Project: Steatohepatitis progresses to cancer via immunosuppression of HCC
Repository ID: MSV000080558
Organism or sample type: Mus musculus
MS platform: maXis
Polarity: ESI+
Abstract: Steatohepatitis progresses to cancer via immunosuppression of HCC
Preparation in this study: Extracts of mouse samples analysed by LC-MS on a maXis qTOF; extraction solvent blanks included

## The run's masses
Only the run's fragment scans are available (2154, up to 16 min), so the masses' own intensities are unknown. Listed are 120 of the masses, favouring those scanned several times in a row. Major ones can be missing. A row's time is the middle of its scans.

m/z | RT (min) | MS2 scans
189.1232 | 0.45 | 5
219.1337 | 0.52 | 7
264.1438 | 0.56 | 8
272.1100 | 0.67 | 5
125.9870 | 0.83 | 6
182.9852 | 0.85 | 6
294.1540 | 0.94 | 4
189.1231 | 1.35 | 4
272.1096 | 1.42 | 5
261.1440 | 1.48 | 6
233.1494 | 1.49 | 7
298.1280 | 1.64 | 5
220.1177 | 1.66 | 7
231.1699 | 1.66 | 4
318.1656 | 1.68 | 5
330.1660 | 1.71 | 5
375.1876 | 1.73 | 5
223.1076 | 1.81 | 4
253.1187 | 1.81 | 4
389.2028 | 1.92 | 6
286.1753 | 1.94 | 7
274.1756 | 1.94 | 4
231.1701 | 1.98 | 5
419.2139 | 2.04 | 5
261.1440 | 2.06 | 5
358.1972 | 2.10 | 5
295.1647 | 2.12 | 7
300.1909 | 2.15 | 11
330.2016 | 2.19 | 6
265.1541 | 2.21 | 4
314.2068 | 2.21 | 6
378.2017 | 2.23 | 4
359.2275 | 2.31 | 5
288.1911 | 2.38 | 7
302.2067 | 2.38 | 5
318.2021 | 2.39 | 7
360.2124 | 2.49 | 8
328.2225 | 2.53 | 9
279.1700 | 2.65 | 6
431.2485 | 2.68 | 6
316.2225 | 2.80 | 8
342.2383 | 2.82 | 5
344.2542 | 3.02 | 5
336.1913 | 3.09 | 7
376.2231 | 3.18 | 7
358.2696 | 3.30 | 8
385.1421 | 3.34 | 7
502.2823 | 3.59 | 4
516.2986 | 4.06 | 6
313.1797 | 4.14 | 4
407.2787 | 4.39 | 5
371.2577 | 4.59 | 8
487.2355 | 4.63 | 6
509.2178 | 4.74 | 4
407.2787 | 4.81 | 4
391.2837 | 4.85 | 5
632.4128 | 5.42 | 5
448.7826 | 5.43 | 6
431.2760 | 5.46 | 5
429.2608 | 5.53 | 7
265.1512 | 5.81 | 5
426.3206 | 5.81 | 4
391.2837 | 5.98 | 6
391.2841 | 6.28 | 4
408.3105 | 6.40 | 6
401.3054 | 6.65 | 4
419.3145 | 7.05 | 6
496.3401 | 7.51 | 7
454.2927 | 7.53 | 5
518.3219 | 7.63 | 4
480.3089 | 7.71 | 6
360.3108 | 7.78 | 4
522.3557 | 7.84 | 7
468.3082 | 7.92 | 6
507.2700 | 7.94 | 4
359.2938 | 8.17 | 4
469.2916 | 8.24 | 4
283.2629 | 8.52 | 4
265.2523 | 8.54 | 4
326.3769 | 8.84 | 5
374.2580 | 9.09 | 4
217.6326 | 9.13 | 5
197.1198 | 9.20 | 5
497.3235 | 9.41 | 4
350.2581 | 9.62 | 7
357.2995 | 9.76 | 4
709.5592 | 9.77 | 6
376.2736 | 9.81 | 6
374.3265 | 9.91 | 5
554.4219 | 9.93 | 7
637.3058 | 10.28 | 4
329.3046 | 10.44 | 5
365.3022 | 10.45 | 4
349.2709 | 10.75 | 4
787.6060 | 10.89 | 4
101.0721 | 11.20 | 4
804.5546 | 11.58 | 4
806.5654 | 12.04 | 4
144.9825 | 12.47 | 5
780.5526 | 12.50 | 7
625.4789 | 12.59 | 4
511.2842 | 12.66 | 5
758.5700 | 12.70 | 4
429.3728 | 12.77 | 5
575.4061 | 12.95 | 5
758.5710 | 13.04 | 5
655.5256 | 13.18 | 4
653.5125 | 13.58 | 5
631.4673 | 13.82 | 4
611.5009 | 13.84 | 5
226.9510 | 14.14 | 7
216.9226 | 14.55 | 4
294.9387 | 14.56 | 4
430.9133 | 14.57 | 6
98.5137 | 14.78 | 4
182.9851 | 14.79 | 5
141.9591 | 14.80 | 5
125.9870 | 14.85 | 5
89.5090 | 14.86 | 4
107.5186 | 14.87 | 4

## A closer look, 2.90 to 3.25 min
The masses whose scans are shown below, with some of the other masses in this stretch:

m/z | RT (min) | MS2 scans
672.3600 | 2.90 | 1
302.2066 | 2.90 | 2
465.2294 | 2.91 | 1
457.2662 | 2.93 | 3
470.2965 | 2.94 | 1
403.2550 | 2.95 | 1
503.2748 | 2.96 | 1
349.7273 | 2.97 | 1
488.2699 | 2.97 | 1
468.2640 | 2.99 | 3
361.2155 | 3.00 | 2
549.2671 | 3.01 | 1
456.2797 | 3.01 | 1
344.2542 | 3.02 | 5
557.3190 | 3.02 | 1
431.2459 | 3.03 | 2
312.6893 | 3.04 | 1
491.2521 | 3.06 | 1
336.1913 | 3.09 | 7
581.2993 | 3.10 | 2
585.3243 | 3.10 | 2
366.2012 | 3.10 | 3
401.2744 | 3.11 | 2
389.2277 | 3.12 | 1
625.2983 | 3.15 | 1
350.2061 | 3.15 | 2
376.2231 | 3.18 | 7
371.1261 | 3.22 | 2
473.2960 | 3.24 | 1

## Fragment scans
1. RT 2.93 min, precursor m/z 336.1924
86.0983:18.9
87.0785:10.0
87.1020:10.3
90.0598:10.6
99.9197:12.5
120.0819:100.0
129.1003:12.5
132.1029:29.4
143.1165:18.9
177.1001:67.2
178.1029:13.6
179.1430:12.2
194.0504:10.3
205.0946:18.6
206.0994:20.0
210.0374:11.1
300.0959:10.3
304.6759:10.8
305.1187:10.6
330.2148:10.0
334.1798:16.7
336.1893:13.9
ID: Tentatively Gly-Leu-Phe, CC(C)CC(NC(=O)CN)C(=O)NC(Cc1ccccc1)C(=O)O or a related isomer (C17H25N3O4, [M+H]+). This scan alone may not settle the call.
Peak assignments:
- 336.1893 C17H26N3O4+ (precursor)
- 179.1430 C12H19O+ (loss of C5H7N3O3)
- 132.1029 C6H14NO2+
- 120.0819 C8H10N+

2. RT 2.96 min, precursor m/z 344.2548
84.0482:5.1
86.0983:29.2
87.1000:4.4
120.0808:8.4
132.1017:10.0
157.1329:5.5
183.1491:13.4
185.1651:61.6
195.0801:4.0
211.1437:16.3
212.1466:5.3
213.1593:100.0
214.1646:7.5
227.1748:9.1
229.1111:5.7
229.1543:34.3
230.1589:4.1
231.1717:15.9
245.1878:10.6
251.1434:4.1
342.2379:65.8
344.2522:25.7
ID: Ion formula C17H34N3O4+; adduct and structure open. This scan alone may not settle the call.

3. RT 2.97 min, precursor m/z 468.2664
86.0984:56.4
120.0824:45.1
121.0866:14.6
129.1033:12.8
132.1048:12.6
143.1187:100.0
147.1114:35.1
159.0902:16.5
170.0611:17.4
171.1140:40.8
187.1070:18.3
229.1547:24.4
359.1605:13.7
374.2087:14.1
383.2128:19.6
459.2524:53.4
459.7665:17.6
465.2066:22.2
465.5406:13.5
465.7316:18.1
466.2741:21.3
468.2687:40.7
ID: Low-mass fragments fit 143.1187 C7H15N2O+, 129.1033 C6H13N2O+.

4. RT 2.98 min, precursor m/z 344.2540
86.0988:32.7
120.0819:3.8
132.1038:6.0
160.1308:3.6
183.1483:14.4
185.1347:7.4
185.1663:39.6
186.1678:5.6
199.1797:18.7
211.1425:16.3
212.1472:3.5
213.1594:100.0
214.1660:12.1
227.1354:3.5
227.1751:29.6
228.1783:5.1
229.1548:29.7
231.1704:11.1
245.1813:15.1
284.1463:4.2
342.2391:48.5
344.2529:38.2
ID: Ion formula C17H34N3O4+; adduct and structure open. This scan alone may not settle the call.

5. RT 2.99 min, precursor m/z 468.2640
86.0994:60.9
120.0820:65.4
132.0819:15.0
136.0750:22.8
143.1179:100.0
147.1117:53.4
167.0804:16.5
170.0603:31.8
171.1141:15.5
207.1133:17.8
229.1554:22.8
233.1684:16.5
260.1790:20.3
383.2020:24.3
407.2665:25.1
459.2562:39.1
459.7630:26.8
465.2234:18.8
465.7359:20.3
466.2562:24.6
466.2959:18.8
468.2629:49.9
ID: No annotation.

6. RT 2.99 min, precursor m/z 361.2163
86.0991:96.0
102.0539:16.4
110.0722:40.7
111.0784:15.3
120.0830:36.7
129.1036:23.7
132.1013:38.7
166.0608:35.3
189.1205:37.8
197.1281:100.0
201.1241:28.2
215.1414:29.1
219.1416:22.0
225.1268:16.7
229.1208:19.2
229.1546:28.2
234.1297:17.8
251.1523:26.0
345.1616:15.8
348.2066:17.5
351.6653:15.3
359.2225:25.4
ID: No annotation.

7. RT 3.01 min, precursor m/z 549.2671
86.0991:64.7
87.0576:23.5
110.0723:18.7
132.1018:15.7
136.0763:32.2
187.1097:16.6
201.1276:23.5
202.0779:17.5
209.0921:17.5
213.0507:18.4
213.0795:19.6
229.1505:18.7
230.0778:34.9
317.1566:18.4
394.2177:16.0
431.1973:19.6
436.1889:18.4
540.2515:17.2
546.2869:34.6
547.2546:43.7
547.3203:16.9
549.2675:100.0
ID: Low-mass fragments fit 136.0763 C8H10NO+.

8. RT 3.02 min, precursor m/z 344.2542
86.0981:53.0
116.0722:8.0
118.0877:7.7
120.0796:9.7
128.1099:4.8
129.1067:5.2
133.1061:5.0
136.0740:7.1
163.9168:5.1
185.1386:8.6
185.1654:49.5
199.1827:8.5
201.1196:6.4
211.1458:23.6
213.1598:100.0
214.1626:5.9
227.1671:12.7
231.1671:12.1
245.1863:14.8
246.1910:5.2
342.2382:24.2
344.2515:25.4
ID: Ion C17H34N3O4+, likely [M+H]+ of C17H33N3O4; structure open. This scan alone may not settle the call.
Possible structures for C17H33N3O4 [M+H]+ (probability):
- Val-Ile-Ile, CCC(C)C(NC(=O)C(NC(=O)C(N)C(C)C)C(C)CC)C(=O)O, p=25%
- Val-Ile-Leu, CCC(C)C(NC(=O)C(N)C(C)C)C(=O)NC(CC(C)C)C(=O)O, p=5%
- Ile-Val-Ile, CCC(C)C(N)C(=O)NC(C(=O)NC(C(=O)O)C(C)CC)C(C)C, p=3%
- Ile-Val-Leu, CCC(C)C(N)C(=O)NC(C(=O)NC(CC(C)C)C(=O)O)C(C)C, p=3%
- Leu-Val-Ile, CCC(C)C(NC(=O)C(NC(=O)C(N)CC(C)C)C(C)C)C(=O)O, p=3%
- other, p=61%
Peak assignments:
- 344.2515 C17H34N3O4+ (precursor)
- 245.1863 C12H25N2O3+ (loss of C5H9NO)
- 227.1671 C16H21N+•
- 213.1598 C11H21N2O2+ (loss of C6H13NO2)
- 185.1654 C10H21N2O+ (loss of C7H13NO3)

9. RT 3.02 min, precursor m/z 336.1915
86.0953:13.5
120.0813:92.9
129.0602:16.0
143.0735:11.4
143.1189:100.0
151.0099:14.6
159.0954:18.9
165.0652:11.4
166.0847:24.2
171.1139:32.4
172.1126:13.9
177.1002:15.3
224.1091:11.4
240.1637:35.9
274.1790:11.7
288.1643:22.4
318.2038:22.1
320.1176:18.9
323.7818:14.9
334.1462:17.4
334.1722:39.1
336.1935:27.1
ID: Ion C17H26N3O4+, likely [M+H]+ of C17H25N3O4; structure open.

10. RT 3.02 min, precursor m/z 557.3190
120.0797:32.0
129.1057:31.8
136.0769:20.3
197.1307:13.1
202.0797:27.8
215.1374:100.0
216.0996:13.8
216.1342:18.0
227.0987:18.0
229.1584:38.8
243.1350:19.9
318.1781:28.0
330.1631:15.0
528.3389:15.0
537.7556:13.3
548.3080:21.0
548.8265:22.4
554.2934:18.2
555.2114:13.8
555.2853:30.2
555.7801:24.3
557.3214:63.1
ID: No annotation.

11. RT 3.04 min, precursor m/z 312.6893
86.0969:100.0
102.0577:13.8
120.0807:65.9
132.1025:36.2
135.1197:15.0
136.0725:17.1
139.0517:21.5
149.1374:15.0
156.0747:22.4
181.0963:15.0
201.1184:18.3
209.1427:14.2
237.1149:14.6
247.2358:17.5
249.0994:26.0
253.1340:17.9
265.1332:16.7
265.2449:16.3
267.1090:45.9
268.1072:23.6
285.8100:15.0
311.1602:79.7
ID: Low-mass fragments fit 86.0969 C5H12N+.

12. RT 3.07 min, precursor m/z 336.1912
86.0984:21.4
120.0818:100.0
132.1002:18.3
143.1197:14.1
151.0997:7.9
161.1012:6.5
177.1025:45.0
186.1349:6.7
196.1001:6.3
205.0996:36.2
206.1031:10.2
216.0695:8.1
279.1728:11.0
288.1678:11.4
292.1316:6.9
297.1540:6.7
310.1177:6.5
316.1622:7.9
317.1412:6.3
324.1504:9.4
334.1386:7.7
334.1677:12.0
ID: Ion C17H26N3O4+, likely [M+H]+ of C17H25N3O4; structure open.
Possible structures for C17H25N3O4 [M+H]+ (probability):
- Phe-Gly-Leu, CC(C)CC(NC(=O)CNC(=O)C(N)Cc1ccccc1)C(=O)O, p=14%
- Gly-Phe-Leu, CC(C)CC(NC(=O)C(Cc1ccccc1)NC(=O)CN)C(=O)O, p=10%
- Leu-Gly-Phe, CC(C)CC(N)C(=O)NCC(=O)NC(Cc1ccccc1)C(=O)O, p=9%
- Phe-Gly-Ile, CCC(C)C(NC(=O)CNC(=O)C(N)Cc1ccccc1)C(=O)O, p=7%
- Gly-Leu-Phe, CC(C)CC(NC(=O)CN)C(=O)NC(Cc1ccccc1)C(=O)O, p=7%
- other, p=53%
Peak assignments:
- 177.1025 C10H13N2O+ (loss of C7H13NO3)
- 120.0818 C8H10N+

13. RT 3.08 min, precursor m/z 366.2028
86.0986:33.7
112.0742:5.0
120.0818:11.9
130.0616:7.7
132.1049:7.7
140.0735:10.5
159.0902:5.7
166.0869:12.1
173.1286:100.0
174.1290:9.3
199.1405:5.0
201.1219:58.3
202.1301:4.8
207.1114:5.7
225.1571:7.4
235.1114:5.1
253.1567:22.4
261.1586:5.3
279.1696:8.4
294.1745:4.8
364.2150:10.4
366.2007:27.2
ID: Best ion formula, uncertain: C18H28N3O5+.

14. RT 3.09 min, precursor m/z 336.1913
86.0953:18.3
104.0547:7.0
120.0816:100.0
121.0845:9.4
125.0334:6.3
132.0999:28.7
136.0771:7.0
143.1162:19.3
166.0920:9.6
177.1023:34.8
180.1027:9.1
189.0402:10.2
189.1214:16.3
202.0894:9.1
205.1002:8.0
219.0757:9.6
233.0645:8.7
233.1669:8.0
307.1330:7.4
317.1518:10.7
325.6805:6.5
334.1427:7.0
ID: Ion C17H26N3O4+, likely [M+H]+ of C17H25N3O4; structure open.
Possible structures for C17H25N3O4 [M+H]+ (probability):
- Phe-Gly-Leu, CC(C)CC(NC(=O)CNC(=O)C(N)Cc1ccccc1)C(=O)O, p=21%
- Leu-Gly-Phe, CC(C)CC(N)C(=O)NCC(=O)NC(Cc1ccccc1)C(=O)O, p=8%
- Gly-Leu-Phe, CC(C)CC(NC(=O)CN)C(=O)NC(Cc1ccccc1)C(=O)O, p=6%
- Gly-Phe-Leu, CC(C)CC(NC(=O)C(Cc1ccccc1)NC(=O)CN)C(=O)O, p=6%
- Phe-Gly-Ile, CCC(C)C(NC(=O)CNC(=O)C(N)Cc1ccccc1)C(=O)O, p=4%
- other, p=55%
Peak assignments:
- 180.1027 C10H14NO2+ (loss of C7H12N2O2)
- 177.1023 C10H13N2O+ (loss of C7H13NO3)
- 136.0771 C8H10NO+
- 120.0816 C8H10N+

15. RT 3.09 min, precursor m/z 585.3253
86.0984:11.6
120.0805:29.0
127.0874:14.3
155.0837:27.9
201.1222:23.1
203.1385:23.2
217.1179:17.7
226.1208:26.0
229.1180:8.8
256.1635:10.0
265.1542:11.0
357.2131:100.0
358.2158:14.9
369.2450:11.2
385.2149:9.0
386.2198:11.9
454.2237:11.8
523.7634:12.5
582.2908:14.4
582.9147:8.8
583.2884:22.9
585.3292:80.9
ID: Low-mass fragments fit 127.0874 C6H11N2O+, 120.0805 C8H10N+.

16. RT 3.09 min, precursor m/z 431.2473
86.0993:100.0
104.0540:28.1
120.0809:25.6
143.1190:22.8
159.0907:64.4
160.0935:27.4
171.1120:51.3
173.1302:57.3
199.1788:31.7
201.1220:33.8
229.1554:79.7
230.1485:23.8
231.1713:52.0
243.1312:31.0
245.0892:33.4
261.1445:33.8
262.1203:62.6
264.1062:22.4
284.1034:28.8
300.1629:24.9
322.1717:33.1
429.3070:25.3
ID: Low-mass fragments fit 143.1190 C7H15N2O+, 120.0809 C8H10N+.

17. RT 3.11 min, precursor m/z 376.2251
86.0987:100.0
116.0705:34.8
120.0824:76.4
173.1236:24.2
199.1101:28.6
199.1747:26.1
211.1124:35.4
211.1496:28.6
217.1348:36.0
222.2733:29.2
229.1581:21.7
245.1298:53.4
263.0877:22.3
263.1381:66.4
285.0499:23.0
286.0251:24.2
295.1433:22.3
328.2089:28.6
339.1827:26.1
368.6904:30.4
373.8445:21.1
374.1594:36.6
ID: Low-mass fragments fit 116.0705 C5H10NO2+.

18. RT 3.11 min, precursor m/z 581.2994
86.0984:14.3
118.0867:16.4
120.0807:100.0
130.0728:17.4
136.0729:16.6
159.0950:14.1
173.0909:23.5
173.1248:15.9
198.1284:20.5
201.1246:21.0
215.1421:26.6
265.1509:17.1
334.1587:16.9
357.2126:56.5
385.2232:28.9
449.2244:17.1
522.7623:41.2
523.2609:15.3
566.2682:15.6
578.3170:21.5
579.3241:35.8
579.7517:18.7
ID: Low-mass fragments fit 120.0807 C8H10N+, 118.0867 C5H12NO2+.

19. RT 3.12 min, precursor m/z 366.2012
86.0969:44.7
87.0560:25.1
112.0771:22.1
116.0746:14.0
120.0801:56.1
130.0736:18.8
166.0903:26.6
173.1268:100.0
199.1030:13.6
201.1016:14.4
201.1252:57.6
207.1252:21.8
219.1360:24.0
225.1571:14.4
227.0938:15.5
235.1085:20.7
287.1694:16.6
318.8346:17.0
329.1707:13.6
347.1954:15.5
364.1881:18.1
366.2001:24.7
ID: Best ion formula, uncertain: C18H28N3O5+.

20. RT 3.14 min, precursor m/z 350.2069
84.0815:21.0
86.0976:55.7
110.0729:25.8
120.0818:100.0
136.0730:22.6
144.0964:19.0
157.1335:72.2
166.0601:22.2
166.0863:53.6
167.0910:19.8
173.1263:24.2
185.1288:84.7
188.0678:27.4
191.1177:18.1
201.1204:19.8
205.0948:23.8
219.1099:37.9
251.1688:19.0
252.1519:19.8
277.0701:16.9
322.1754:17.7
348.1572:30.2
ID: Ion C18H28N3O4+, likely [M+H]+ of C18H27N3O4; structure open.
Possible structures for C18H27N3O4 [M+H]+ (probability):
- Ala-Leu-Phe, CC(C)CC(NC(=O)C(C)N)C(=O)NC(Cc1ccccc1)C(=O)O, p=14%
- Ile-Ala-Phe, CCC(C)C(N)C(=O)NC(C)C(=O)NC(Cc1ccccc1)C(=O)O, p=12%
- Leu-Ala-Phe, CC(C)CC(N)C(=O)NC(C)C(=O)NC(Cc1ccccc1)C(=O)O, p=10%
- Ala-Ile-Phe, CCC(C)C(NC(=O)C(C)N)C(=O)NC(Cc1ccccc1)C(=O)O, p=9%
- other, p=55%
Peak assignments:
- 191.1177 C11H15N2O+ (loss of C7H13NO3)
- 188.0678 C6H10N3O4+ (loss of C12H18)
- 185.1288 C9H17N2O2+ (loss of C9H11NO2)
- 166.0863 C9H12NO2+ (loss of C9H16N2O2)
- 157.1335 C8H17N2O+ (loss of C10H11NO3)
- 120.0818 C8H10N+
- 86.0976 C5H12N+
- 84.0815 C5H10N+

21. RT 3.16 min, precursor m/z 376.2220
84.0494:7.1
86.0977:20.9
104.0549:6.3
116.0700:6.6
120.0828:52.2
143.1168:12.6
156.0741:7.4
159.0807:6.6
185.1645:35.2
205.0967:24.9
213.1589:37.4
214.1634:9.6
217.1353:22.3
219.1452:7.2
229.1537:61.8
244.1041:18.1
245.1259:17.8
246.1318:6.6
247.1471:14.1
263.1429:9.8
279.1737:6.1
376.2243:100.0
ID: Best ion formula, uncertain: C20H30N3O4+.

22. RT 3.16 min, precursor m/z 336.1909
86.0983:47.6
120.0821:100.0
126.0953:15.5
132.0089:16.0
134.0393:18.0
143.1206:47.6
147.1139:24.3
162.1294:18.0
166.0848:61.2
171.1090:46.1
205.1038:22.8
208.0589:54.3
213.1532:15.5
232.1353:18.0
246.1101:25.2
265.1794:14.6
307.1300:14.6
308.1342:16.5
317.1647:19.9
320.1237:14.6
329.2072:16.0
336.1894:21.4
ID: Best ion formula, uncertain: C17H26N3O4+.

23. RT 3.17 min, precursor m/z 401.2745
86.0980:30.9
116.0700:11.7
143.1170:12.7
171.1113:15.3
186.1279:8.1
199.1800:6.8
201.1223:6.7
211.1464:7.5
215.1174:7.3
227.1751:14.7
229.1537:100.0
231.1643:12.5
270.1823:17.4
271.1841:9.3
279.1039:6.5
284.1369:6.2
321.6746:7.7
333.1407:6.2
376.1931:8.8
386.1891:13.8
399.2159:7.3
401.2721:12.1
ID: Best ion formula, uncertain: C19H37N4O5+. This scan alone may not settle the call.

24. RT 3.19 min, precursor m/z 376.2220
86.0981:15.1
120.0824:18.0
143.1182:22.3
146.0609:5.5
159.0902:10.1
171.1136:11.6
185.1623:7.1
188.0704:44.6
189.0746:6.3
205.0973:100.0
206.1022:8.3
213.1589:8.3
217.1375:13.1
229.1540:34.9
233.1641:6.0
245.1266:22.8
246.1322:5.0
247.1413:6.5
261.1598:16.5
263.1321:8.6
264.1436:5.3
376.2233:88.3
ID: Best ion formula, uncertain: C20H30N3O4+.
Peak assignments:
- 376.2233 C20H30N3O4+ (precursor)
- 261.1598 C15H21N2O2+ (loss of C5H9NO2)
- 205.0973 C11H13N2O2+ (loss of C9H17NO2)
- 188.0704 C11H10NO2+ (loss of C9H20N2O2)
- 171.1136 C8H15N2O2+
- 146.0609 C9H8NO+
- 143.1182 C7H15N2O+

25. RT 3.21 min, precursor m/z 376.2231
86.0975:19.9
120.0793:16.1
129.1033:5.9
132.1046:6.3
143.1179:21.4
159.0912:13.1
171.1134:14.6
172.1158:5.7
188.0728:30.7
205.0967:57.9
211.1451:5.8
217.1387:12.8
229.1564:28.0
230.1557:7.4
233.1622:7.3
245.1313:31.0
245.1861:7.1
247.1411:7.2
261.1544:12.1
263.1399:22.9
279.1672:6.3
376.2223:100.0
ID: Ion C20H30N3O4+, likely [M+H]+ of C20H29N3O4; structure open.

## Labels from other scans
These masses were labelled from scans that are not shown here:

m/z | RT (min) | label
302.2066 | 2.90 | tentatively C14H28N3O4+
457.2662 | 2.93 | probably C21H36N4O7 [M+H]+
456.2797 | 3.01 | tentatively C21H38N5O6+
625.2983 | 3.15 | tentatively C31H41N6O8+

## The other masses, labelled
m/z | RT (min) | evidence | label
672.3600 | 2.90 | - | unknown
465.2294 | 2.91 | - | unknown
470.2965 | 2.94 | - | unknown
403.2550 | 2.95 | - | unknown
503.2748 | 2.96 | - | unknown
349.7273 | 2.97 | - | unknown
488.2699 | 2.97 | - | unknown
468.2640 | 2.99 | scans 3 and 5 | unknown
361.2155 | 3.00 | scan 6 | unknown
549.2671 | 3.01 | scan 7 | unknown
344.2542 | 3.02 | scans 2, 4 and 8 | probably C17H33N3O4 [M+H]+
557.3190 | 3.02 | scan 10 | unknown
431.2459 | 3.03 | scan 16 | unknown
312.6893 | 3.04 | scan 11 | unknown
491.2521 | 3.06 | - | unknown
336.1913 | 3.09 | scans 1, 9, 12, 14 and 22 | tentatively Gly-Leu-Phe or an isomer, C17H25N3O4 [M+H]+
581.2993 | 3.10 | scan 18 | unknown
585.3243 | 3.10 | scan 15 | unknown
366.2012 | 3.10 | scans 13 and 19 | tentatively C18H28N3O5+
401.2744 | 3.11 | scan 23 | tentatively C19H37N4O5+
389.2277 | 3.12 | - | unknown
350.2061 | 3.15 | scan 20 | probably C18H27N3O4 [M+H]+
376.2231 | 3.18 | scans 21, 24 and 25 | probably C20H29N3O4 [M+H]+
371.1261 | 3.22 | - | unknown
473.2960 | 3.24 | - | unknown